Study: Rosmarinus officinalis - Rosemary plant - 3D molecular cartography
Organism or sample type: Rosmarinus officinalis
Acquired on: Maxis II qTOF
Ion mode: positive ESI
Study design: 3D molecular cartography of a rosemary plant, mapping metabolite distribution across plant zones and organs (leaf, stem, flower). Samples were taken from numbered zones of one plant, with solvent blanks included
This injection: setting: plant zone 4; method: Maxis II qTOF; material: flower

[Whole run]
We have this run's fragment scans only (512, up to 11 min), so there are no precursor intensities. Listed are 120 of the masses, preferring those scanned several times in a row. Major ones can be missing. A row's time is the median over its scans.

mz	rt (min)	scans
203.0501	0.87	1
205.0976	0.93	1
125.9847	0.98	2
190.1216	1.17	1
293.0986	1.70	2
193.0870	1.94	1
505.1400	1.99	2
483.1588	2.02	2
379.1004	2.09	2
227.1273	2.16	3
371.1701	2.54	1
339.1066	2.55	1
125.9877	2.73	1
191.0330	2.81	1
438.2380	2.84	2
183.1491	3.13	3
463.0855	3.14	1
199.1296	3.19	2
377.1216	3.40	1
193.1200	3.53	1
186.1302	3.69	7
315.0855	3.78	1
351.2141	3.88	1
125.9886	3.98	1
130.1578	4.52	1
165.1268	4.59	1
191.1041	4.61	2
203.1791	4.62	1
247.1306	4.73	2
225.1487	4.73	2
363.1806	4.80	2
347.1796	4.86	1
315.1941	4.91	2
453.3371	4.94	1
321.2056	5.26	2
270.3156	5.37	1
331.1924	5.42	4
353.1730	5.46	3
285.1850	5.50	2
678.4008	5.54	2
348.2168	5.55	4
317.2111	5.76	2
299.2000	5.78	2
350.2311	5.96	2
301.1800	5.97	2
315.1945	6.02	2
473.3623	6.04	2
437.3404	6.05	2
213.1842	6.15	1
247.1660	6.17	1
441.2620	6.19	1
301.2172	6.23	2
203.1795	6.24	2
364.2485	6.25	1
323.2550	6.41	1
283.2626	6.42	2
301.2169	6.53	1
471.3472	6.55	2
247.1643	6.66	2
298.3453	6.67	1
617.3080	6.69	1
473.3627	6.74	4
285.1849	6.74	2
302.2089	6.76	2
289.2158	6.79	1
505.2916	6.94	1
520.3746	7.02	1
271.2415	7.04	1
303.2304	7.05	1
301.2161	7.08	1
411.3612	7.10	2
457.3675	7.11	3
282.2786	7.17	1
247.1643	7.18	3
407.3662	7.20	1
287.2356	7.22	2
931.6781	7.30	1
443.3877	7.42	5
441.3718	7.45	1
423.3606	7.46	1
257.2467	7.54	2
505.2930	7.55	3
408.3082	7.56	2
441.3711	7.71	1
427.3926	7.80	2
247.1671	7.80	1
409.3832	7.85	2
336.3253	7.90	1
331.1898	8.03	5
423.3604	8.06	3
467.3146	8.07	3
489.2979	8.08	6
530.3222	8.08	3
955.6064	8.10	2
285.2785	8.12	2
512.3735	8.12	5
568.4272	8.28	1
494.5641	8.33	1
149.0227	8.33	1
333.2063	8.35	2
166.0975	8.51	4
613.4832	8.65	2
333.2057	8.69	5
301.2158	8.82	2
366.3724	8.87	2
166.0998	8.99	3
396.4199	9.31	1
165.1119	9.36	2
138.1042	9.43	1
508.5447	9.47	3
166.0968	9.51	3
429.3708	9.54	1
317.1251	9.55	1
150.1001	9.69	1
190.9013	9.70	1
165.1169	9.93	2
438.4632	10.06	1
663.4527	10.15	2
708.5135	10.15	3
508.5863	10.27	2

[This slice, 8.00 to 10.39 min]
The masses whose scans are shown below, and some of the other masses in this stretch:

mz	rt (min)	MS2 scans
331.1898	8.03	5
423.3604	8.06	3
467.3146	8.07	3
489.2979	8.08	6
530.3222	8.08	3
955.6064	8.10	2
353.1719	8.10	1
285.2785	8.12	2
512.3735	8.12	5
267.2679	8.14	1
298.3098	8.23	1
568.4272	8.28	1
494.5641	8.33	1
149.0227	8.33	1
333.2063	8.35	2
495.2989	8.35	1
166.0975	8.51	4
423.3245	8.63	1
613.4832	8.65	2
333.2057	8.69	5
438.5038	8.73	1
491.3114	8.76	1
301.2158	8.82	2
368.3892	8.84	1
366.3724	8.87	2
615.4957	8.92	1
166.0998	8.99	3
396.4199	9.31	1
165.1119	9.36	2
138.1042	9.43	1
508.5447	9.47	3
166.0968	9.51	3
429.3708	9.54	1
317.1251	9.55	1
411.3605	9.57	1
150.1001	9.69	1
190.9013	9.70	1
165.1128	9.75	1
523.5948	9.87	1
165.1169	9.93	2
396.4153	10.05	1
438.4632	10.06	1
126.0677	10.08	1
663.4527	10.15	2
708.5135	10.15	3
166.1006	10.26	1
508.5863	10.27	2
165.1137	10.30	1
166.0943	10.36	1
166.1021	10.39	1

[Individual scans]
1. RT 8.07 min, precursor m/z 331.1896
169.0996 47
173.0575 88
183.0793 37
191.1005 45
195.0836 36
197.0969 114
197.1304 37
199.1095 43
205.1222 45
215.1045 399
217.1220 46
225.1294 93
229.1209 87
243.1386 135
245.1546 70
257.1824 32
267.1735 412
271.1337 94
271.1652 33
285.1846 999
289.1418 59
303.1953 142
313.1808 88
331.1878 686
carnosol, C20H26O4, [M+H]+, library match (level 2). SMILES CC(C)c1cc2c(c(O)c1O)C13CCCC(C)(C)C1CC2OC3=O. Compound class: Lipids and lipid-like molecules > Prenol lipids.

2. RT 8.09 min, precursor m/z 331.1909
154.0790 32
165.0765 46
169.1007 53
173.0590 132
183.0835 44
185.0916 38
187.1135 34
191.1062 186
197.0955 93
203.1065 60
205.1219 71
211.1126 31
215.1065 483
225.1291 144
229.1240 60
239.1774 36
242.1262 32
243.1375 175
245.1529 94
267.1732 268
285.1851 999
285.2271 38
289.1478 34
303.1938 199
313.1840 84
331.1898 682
Level 2: carnosol | C20H26O4 | [M+H]+ | C12CC3C(C)(C)CCCC3(C(=O)O1)c1c2cc(C(C)C)c(O)c1O. Class: Lipids and lipid-like molecules / Prenol lipids.

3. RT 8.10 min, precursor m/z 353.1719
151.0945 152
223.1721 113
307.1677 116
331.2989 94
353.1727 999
Comes out with scan 1, and together they fit one molecule, C20H26O4, as [M+H]+ there and [M+Na]+ here. So this ion is probably C20H26NaO4+.

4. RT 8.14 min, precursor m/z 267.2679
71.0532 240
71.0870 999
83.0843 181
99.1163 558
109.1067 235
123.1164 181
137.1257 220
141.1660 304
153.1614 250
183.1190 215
Best ion formula, uncertain: C18H35O+. A better scan would help confirm this.

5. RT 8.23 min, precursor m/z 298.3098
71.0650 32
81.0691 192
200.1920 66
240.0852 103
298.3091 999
Best ion formula, uncertain: C19H40NO+.

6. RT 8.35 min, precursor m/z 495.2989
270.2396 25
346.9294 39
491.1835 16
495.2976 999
Best ion formula, uncertain: C33H39N2O2+. A better scan would help confirm this.

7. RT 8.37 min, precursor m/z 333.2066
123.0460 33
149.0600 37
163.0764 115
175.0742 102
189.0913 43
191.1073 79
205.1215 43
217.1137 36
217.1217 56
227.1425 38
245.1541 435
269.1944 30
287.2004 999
[M+H]+, C20H28O4, CC(C)c1cc2c(c(O)c1O)C1(C(=O)O)CCCC(C)(C)C1CC2, Carnosic acid [level 2]

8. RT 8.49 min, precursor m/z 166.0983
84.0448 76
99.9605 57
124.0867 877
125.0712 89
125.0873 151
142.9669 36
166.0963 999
Likely formula C8H11N3O ([M+H]+, ion C8H12N3O+). (p = 0.99). Likely class: Organonitrogen compounds.
Chance of each structure for C8H11N3O [M+H]+: N-(2,5-dimethylpyrimidin-4-yl)acetamide, CC(=O)Nc1nc(C)ncc1C (in silico): 0.08; N-(2,6-dimethylpyrimidin-4-yl)acetamide, CC(=O)Nc1cc(C)nc(C)n1 (in silico): 0.06; N-(4,6-dimethylpyrimidin-2-yl)acetamide, CC(=O)Nc1nc(C)cc(C)n1: 0.06; something else: 0.80

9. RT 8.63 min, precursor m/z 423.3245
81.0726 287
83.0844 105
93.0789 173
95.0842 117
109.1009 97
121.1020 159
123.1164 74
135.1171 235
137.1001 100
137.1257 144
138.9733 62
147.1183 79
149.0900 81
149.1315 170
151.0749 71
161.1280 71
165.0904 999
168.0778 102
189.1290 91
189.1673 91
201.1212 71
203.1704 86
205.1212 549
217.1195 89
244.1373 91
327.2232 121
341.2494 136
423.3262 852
Likely formula C29H42O2 ([M+H]+, ion C29H43O2+). (p = 0.73). Likely class: Prenol lipids.
Chance of each structure: CC(C)=CCCC(C)=CC=CC(C)=CCCC1(C)CCc2c(C)c(O)c(C)c(C)c2O1 as [M+H]+: 0.23; Vatiquinone, CC(C)=CCCC(C)=CCCC(C)=CCCC(C)(O)CCC1=C(C)C(=O)C(C)=C(C)C1=O as [M+H-H2O]+: 0.05; something else: 0.72

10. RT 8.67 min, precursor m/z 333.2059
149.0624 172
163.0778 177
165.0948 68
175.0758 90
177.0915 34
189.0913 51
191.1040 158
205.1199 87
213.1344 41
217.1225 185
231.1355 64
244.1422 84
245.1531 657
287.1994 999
Level 2: Carnosic acid | C20H28O4 | [M+H]+ | CC(C)c1cc2c(c(O)c1O)C1(C(=O)O)CCCC(C)(C)C1CC2

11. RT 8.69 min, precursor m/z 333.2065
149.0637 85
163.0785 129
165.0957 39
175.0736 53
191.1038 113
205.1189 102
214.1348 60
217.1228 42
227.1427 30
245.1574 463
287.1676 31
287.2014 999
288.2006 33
[M+H]+, C20H28O4, CC(C)c1cc2c(c(O)c1O)C1(C(=O)O)CCCC(C)(C)C1CC2, Carnosic acid [level 2]

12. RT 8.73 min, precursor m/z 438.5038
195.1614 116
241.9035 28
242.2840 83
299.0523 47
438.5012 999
Best ion formula, uncertain: C30H64N+.

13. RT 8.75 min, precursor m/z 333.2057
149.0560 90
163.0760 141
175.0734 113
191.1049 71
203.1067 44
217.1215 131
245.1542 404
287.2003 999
Tentative: Carnosic acid (C20H28O4, [M+H]+), Oc1c(C(C)C)cc2c(c1O)C1(C(=O)O)CCCC(C)(C)C1CC2, or a close isomer. Compound class: Prenol lipids.

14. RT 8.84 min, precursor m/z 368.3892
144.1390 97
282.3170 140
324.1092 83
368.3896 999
Ion formula C24H50NO+; adduct and structure open. (p = 0.99)

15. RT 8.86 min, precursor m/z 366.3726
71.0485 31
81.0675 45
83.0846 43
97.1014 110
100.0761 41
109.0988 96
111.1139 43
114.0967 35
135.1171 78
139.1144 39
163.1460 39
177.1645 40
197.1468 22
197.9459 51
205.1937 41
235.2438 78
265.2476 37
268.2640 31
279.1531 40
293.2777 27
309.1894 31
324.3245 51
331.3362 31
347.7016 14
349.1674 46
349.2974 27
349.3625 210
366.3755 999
Losses from the precursor: H2O + NH3 to 331.3362, C3H6 to 324.3245. Low-mass fragments fit 135.1171 C10H15+, 100.0761 C5H10NO+, 97.1014 C7H13+, 83.0846 C6H11+.

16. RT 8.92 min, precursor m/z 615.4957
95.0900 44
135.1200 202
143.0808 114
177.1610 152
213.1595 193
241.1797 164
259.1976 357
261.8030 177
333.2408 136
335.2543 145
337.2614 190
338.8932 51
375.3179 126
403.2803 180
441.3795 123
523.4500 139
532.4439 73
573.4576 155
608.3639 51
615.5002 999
Best ion formula, uncertain: C39H67O5+. A better scan would help confirm this. Much of the strong signal is not assigned to this ion.

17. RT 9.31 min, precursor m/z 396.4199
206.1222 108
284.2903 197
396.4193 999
Ion formula C26H54NO+; adduct and structure open. A better scan would help confirm this.

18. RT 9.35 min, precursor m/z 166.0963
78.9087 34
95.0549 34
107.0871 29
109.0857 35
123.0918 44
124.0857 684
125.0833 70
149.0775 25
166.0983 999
Best ion formula, uncertain: C8H12N3O+. A better scan would help confirm this.

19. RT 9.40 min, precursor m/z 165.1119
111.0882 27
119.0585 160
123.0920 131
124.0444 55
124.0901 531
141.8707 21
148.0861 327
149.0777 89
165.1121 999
Losses from the precursor: NH3 to 148.0861. Low-mass fragments fit 148.0861 C8H10N3+, 123.0920 C7H11N2+.

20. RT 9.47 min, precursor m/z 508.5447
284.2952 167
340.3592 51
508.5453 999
[M+H]+ of C34H69NO; a weak lead is N-octadecylhexadecanamide, CCCCCCCCCCCCCCCCCCNC(=O)CCCCCCCCCCCCCCC or something close to it. A better scan would help confirm this. (p = 0.54)

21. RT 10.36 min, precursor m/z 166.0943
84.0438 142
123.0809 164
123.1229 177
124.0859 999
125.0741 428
Low-mass fragments fit 84.0438 C4H6NO+.

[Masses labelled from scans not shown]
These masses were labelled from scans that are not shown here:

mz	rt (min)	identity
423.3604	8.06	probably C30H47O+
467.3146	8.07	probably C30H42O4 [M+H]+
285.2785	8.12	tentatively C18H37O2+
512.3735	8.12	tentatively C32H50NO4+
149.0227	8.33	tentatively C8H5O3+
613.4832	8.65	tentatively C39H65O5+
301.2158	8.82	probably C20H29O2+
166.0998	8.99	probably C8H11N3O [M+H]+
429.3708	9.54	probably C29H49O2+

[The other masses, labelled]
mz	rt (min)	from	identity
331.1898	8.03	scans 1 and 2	putatively carnosol, C20H26O4 [M+H]+
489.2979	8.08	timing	probably [M+Na]+ of the molecule that gives 467.3146 (C30H42O4)
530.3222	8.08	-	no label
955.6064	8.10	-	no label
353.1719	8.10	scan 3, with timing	probably [M+Na]+ of the molecule that gives 331.1898 (putatively carnosol)
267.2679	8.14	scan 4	tentatively C18H35O+
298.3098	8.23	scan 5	tentatively C19H40NO+
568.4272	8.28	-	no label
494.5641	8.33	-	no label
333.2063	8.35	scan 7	putatively Carnosic acid, C20H28O4 [M+H]+
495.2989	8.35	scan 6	tentatively C33H39N2O2+
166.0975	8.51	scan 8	probably C8H11N3O [M+H]+
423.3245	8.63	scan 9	probably C29H42O2 [M+H]+
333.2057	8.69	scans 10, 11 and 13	putatively Carnosic acid, C20H28O4 [M+H]+
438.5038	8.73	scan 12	tentatively C30H64N+
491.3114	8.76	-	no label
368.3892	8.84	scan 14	C24H50NO+
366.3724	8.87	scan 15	no label
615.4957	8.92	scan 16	tentatively C39H67O5+ (the spectrum may be mixed)
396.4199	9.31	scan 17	probably C26H54NO+
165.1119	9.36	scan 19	no label
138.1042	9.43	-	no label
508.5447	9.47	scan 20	tentatively N-octadecylhexadecanamide or an isomer, C34H69NO [M+H]+
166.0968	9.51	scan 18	tentatively C8H12N3O+
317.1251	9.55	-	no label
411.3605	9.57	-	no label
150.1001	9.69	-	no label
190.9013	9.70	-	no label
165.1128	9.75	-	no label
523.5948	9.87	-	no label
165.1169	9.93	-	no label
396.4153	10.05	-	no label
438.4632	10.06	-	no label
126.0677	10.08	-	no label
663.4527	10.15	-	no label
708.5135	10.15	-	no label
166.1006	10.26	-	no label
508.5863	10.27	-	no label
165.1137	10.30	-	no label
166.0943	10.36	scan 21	no label
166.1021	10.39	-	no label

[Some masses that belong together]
- At 8.03 min, 2 masses probably come from one molecule, putatively carnosol (C20H26O4): 331.1898 [M+H]+ and 353.1719 [M+Na]+.
- At 8.07 min, 2 masses probably come from one molecule, C30H42O4: 467.3146 [M+H]+ and 489.2979 [M+Na]+.